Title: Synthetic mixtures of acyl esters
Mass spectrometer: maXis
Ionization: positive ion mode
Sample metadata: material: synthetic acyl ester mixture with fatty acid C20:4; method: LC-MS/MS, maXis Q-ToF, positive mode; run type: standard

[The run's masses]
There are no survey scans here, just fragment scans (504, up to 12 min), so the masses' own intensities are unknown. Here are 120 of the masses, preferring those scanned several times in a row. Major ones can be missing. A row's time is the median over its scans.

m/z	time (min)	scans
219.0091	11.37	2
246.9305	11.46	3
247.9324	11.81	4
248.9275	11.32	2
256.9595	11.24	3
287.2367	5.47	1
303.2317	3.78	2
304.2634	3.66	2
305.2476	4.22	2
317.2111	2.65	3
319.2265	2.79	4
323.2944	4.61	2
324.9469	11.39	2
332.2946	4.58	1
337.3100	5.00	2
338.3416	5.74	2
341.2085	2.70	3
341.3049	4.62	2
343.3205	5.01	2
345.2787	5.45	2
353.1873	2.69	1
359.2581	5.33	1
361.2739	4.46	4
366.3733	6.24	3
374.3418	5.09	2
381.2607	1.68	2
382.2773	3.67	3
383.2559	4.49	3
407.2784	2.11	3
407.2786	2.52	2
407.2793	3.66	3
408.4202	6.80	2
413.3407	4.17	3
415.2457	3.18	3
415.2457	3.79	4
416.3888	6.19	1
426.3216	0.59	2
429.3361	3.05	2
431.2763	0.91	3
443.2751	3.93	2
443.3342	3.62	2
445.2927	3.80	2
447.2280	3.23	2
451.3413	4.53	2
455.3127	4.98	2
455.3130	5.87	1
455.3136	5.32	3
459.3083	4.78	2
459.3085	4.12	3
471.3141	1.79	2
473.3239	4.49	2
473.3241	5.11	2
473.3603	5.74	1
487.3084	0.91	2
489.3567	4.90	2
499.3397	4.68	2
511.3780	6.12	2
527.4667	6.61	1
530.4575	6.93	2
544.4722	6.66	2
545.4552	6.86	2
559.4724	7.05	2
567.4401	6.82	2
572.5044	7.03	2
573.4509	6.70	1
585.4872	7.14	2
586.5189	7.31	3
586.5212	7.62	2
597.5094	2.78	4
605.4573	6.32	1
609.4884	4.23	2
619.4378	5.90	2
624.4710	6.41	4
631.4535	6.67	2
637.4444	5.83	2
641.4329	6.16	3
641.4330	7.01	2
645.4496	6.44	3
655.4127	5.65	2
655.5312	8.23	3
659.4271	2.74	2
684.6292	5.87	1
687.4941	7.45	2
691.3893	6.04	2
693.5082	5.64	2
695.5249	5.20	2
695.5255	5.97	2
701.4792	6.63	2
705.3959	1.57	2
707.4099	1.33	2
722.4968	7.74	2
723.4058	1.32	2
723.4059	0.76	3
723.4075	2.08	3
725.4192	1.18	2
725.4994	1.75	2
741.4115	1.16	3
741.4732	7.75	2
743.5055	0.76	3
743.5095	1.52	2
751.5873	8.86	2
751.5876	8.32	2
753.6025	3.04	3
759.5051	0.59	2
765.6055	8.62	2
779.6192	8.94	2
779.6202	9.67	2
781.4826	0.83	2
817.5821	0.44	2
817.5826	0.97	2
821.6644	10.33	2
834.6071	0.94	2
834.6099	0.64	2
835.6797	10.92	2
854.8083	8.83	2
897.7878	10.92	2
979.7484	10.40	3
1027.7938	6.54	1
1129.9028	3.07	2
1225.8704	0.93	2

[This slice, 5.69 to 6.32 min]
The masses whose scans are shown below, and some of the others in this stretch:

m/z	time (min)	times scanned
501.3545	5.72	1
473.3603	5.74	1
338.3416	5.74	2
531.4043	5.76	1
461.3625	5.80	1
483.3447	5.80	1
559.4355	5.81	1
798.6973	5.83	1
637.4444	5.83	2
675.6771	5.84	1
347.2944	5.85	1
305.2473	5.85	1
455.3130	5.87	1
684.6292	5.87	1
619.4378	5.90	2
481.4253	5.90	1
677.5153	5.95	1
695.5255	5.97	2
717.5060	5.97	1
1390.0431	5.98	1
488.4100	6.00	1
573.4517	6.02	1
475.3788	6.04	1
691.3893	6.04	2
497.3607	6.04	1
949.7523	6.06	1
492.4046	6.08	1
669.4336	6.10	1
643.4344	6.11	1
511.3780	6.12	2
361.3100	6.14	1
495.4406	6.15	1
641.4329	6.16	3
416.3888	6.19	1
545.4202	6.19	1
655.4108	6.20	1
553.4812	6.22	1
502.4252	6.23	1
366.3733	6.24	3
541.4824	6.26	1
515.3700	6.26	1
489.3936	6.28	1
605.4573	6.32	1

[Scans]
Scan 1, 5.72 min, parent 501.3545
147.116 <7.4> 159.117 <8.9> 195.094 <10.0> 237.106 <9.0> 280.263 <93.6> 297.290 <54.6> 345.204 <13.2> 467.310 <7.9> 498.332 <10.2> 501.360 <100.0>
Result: Low-mass fragments fit 147.116 C11H15+.

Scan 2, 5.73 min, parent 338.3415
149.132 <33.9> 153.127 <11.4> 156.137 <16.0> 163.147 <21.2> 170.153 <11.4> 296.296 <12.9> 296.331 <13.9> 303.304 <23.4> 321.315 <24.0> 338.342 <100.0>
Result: Mass differences fit NH3 to 321.315, H2O + NH3 to 303.304. Tentatively the lipid FA 22:1 amide (C22H43NO, [M+H]+). Confidence 0.55.

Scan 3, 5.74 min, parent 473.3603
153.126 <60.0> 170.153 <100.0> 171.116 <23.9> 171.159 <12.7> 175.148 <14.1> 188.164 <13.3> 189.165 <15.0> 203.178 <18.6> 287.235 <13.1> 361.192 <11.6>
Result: Best ion formula, uncertain: C30H49O4+. This scan alone may not settle the call.

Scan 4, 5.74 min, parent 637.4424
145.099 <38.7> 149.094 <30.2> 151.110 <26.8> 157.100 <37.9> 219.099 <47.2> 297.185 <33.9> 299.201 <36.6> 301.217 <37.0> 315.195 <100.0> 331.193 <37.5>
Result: No confident match or formula.

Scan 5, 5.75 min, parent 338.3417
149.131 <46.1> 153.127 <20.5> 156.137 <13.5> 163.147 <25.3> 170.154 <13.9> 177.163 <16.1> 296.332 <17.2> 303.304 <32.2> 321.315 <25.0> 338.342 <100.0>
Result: [M+H]+ of C22H43NO. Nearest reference: FA 22:1 amide; the fit is partial.

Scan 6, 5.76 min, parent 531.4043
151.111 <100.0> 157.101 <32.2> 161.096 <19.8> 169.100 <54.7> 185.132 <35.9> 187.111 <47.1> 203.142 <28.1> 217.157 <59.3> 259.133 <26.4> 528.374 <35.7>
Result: Composition C33H55O5+; not identified further. Confidence 0.98.

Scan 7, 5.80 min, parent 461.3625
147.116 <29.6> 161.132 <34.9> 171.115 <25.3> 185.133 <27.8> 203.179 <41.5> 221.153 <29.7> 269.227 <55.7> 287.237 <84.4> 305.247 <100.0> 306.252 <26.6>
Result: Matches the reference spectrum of *OC(CCCCCC)CC(=O)O with * = one 20:4 acyl chain: C29H48O4, ion [M+H]+. The chain is known only by its carbons and double bonds.

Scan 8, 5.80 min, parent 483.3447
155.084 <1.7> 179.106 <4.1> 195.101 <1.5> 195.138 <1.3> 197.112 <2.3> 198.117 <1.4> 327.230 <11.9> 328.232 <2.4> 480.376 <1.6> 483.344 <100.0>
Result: Elutes with scan 7, and the two masses fit one molecule, C29H48O4, as [M+H]+ there and [M+Na]+ here. The ion is then C29H48NaO4+.
Candidates for C29H48O4 [M+Na]+, with the chance of each: CCC=CCC=CCC=CCC=CCCCCCCC(=O)OC(CCCC)CCCC(=O)O, p=0.20 | not listed, p=0.80

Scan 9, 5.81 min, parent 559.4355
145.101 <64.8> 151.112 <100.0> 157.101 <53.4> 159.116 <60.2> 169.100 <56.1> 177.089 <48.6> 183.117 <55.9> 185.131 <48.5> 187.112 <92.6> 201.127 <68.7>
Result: Composition C35H59O5+; not identified further. Confidence 0.97.

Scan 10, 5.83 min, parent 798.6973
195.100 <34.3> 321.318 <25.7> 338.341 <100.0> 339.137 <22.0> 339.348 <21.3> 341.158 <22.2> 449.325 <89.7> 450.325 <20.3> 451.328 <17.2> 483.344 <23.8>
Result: Best ion formula, uncertain: C51H92NO5+.

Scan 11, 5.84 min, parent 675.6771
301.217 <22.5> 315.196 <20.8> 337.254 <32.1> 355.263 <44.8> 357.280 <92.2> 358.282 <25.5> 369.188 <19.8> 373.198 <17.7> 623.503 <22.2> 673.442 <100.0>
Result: Composition C44H87N2O2+; not identified further. This scan alone may not settle the call.

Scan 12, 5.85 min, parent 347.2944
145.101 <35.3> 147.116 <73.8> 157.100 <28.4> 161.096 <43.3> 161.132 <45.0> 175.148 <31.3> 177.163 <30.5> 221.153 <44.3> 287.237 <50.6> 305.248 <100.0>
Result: Mass differences fit C3H6 to 305.248. Probably FA 20:4 ester of isopropanol, C23H38O2, as [M+H]+. Confidence 0.75.

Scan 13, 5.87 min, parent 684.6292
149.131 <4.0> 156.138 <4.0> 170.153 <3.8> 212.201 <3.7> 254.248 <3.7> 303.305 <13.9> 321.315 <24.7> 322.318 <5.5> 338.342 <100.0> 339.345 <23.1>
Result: Tentative formulas, best first: C45H82NO3+, score 0.77. If right, neutral C45H78O3, [M+NH4]+. Under C45H82NO3+: assigned product ions: 338.342 C22H44NO+, 321.315 C22H41O+, 303.305 C22H39+.

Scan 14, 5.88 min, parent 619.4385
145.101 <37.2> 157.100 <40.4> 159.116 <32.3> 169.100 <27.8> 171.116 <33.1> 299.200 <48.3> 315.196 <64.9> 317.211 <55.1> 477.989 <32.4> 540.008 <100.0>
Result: Best ion formula, uncertain: C40H59O5+. This scan alone may not settle the call. Confidence 0.77.

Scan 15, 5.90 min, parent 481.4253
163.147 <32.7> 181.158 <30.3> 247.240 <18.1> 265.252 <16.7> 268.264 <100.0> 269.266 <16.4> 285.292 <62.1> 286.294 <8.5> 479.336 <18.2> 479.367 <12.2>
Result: Composition C30H57O4+; not identified further. This scan alone may not settle the call. Much of the strong signal is not assigned to this ion.

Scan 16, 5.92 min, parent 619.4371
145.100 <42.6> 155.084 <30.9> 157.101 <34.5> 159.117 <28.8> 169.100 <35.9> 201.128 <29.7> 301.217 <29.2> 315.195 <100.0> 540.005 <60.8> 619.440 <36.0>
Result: Ion C40H59O5+, likely [M+H]+ of C40H58O5; structure open. This scan alone may not settle the call. Confidence 0.77.

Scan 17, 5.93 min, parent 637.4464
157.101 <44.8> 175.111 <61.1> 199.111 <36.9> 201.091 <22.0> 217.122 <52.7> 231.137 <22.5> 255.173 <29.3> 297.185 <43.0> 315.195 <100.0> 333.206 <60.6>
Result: Fragments: 315.195 C20H27O3+, 297.185 C20H25O2+, 217.122 C14H17O2+, 175.111 C12H15O+. Best ion formula, uncertain: C40H61O6+. Confidence 0.84.

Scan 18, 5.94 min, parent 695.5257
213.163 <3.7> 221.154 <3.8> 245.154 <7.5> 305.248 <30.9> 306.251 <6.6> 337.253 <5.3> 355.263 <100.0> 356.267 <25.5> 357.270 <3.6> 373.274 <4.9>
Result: Assigned product ions: 355.263 C24H35O2+, 305.248 C20H33O2+. Ion C44H71O6+, likely [M+H]+ of C44H70O6; structure open. Confidence 0.95.
Candidates for C44H70O6 [M+H]+, with the chance of each: CCC=CCC=CCC=CCC=CCCCCCCC(=O)OC1CCC2(C)C(C1)CC(O)C1C2CC(O)C2(C)C(C(C)CCC(=O)O)CCC12 (in silico), p=0.20 | not listed, p=0.80

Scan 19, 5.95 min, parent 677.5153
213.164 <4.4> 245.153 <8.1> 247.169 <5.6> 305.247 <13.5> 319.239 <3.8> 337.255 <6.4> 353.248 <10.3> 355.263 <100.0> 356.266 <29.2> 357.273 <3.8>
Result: Peaks explained: 355.263 C24H35O2+, 305.247 C20H33O2+, 245.153 C16H21O2+. Best ion formula, uncertain: C44H69O5+. Confidence 0.85.

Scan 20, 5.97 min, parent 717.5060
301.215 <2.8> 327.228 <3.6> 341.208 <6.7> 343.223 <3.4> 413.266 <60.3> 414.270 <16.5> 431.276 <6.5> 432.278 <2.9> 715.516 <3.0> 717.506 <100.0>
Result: Elutes with scan 18, and the two masses fit one molecule, C44H70O6, as [M+H]+ there and [M+Na]+ here. So this ion is probably C44H70NaO6+.

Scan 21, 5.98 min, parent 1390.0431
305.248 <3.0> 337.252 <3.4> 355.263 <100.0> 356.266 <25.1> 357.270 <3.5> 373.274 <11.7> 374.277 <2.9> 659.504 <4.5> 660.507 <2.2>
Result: Comes out with scan 18, and the two masses fit one molecule, C44H70O6, as [M+H]+ there and [2M+H]+ here. So this ion is probably C88H141O12+.

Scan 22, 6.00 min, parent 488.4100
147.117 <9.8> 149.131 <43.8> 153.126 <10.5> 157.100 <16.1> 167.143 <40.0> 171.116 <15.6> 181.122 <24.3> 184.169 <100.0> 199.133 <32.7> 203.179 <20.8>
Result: Best ion formula, uncertain: C31H54NO3+. Confidence 0.80.

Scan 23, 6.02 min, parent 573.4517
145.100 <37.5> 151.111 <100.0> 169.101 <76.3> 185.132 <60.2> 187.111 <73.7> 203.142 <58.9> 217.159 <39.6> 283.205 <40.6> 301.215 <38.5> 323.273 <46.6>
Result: Best ion formula, uncertain: C36H61O5+. This scan alone may not settle the call. Confidence 0.76.

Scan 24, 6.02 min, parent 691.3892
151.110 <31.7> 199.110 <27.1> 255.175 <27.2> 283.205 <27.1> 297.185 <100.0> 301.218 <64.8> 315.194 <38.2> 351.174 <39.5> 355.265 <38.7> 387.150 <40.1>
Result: No confident match or formula.

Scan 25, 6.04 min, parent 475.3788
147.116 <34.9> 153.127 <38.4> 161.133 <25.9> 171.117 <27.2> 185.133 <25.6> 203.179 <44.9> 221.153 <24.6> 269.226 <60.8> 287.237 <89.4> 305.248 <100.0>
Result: Peaks explained: 287.237 C20H31O+, 269.226 C20H29+. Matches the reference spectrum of FA 20:4 ester of 3-hydroxydecanoic acid: C30H50O4, ion [M+H]+.

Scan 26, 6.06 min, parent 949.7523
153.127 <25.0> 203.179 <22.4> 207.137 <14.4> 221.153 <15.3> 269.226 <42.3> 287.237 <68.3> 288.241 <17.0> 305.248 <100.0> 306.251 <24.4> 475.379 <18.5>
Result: Appears at about the same time as scan 25, and the two masses fit one molecule, C30H50O4, as [M+H]+ there and [2M+H]+ here. Going by this scan only: Low-mass fragments fit 153.127 C10H17O+.

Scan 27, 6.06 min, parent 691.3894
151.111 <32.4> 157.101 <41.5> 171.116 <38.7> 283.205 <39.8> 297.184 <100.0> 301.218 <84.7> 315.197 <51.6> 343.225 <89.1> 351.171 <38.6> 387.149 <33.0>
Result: Low-mass fragments fit 171.116 C13H15+.

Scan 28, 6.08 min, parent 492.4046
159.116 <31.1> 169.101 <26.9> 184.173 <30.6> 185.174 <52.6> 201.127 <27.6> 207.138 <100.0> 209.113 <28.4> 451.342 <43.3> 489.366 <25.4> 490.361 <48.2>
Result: Best ion formula, uncertain: C30H54NO4+. Much of the strong signal is not assigned to this ion.

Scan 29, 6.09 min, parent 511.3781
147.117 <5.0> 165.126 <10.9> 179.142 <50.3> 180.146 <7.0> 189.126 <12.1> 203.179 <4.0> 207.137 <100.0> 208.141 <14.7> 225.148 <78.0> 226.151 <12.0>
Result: Best ion formula, uncertain: C33H51O4+. Confidence 0.61.

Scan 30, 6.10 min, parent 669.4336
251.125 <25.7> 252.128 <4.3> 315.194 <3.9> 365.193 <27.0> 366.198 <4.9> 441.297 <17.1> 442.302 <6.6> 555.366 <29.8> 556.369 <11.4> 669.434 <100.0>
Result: Assigned product ions: 315.194 C20H27O3+, 251.125 C12H20NaO4+. Best ion formula, uncertain: C38H62NaO8+. Confidence 0.57.

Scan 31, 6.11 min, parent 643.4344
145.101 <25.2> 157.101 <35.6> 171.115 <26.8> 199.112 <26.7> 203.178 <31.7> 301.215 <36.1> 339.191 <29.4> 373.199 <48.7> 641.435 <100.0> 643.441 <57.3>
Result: Unknown.

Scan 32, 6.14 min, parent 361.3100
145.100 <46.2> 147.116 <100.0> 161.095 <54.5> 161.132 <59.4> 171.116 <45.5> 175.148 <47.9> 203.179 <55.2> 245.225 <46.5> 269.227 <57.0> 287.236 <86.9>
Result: Fragment formulas: 287.236 C20H31O+, 203.179 C15H23+, 161.095 C11H13O+, 147.116 C11H15+. Tentatively the lipid FA 20:4 ester of butanol (C24H40O2, [M+H]+). Confidence 0.52.

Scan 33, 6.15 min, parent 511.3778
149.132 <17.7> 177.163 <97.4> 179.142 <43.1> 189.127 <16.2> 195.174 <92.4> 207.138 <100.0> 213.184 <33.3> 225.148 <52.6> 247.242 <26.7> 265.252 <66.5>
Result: Best ion formula, uncertain: C33H51O4+. Confidence 0.67.

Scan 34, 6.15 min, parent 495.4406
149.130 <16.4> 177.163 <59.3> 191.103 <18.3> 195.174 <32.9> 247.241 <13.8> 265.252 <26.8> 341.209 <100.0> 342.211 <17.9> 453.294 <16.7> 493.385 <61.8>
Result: Composition C31H59O4+; not identified further.

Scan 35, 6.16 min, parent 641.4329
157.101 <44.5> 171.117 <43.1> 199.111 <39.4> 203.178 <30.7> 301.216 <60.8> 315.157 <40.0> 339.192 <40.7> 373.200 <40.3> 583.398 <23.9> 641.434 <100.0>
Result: Low-mass fragments fit 171.117 C13H15+.

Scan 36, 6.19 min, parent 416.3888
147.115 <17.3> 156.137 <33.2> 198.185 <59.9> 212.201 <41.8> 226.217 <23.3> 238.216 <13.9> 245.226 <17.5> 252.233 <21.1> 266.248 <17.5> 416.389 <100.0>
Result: Best ion formula, uncertain: C28H50NO+. Confidence 0.83.

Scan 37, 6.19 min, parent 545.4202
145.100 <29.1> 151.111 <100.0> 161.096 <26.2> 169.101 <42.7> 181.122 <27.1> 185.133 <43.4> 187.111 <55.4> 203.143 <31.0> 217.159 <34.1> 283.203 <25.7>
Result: Best ion formula, uncertain: C34H57O5+. Confidence 0.83.

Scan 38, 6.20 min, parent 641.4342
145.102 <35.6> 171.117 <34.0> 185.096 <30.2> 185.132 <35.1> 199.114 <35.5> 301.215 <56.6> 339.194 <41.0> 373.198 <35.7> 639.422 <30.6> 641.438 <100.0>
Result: Low-mass fragments fit 171.117 C13H15+.

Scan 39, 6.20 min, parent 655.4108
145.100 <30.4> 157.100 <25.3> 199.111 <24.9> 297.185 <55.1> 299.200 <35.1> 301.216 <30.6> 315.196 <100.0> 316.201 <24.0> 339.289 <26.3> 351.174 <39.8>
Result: No annotation.

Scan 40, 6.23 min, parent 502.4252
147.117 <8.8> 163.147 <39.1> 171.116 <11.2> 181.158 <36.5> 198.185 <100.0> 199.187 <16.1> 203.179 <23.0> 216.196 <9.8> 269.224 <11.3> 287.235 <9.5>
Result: Best ion formula, uncertain: C32H56NO3+. Confidence 0.82.

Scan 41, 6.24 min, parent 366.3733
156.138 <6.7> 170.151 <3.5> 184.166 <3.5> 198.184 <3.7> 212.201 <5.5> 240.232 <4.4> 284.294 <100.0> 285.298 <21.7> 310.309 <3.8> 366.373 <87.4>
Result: Tentatively N-cyclohexyloctadecanamide, CCCCCCCCCCCCCCCCCC(=O)NC1CCCCC1 or a related isomer (C24H47NO, [M+H]+). Confidence 0.63.

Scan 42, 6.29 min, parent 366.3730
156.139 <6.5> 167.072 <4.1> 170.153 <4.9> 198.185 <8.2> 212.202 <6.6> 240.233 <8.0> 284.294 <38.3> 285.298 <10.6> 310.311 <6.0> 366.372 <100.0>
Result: Ion C24H48NO+, likely [M+H]+ of C24H47NO; structure open. Confidence 0.80.

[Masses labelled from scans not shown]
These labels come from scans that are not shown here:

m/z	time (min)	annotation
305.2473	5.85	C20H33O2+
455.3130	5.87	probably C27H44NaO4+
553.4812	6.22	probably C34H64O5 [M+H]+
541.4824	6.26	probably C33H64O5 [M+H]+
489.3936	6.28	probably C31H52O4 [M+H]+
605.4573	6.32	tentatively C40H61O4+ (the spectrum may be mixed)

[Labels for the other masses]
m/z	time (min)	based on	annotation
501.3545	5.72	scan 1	unlabelled
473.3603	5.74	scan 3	tentatively C30H49O4+
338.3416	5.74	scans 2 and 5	tentatively FA 22:1 amide, C22H43NO [M+H]+, usually a lab contaminant
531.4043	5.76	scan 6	C33H55O5+
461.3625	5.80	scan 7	probably C29H48O4 [M+H]+
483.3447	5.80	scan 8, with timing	probably [M+Na]+ of the molecule that gives 461.3625 (C29H48O4)
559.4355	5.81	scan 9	C35H59O5+
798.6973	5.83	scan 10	tentatively C51H92NO5+
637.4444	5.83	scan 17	tentatively C40H61O6+
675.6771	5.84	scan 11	probably C44H87N2O2+
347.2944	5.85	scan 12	likely FA 20:4 ester of isopropanol, C23H38O2 [M+H]+
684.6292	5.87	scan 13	unlabelled
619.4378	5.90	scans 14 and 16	probably C40H58O5 [M+H]+
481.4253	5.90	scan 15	probably C30H57O4+ (the spectrum may be mixed)
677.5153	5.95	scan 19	tentatively C44H69O5+
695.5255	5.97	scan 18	probably C44H70O6 [M+H]+
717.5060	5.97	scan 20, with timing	probably [M+Na]+ of the molecule that gives 695.5255 (C44H70O6)
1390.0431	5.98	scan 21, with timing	probably [2M+H]+ of the molecule that gives 695.5255 (C44H70O6)
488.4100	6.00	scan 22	tentatively C31H54NO3+
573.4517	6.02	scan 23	tentatively C36H61O5+
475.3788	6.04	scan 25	putatively FA 20:4 ester of 3-hydroxydecanoic acid, C30H50O4 [M+H]+
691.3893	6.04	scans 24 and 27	unlabelled
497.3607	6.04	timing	probably [M+Na]+ of the molecule that gives 475.3788 (putatively FA 20:4 ester of 3-hydroxydecanoic acid)
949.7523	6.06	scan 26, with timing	probably [2M+H]+ of the molecule that gives 475.3788 (putatively FA 20:4 ester of 3-hydroxydecanoic acid)
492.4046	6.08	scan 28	tentatively C30H54NO4+ (the spectrum may be mixed)
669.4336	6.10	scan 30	tentatively C38H62NaO8+
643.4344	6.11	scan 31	unlabelled
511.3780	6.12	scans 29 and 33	tentatively C33H51O4+
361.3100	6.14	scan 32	tentatively FA 20:4 ester of butanol, C24H40O2 [M+H]+
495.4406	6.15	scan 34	probably C31H59O4+
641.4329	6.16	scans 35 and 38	unlabelled
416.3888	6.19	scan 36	tentatively C28H50NO+
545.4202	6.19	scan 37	tentatively C34H57O5+
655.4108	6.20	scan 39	unlabelled
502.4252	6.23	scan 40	tentatively C32H56NO3+
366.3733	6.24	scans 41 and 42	tentatively N-cyclohexyloctadecanamide or an isomer, C24H47NO [M+H]+, usually a lab contaminant
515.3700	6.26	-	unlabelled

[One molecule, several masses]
- At 5.80 min, 2 masses probably come from one molecule, C29H48O4: 461.3625 [M+H]+ and 483.3447 [M+Na]+.
- At 5.97 min, 3 masses probably come from one molecule, C44H70O6: 695.5255 [M+H]+, 717.5060 [M+Na]+ and 1390.0431 [2M+H]+.
- At 6.04 min, 3 masses probably come from one molecule, putatively FA 20:4 ester of 3-hydroxydecanoic acid (C30H50O4): 475.3788 [M+H]+, 497.3607 [M+Na]+ and 949.7523 [2M+H]+.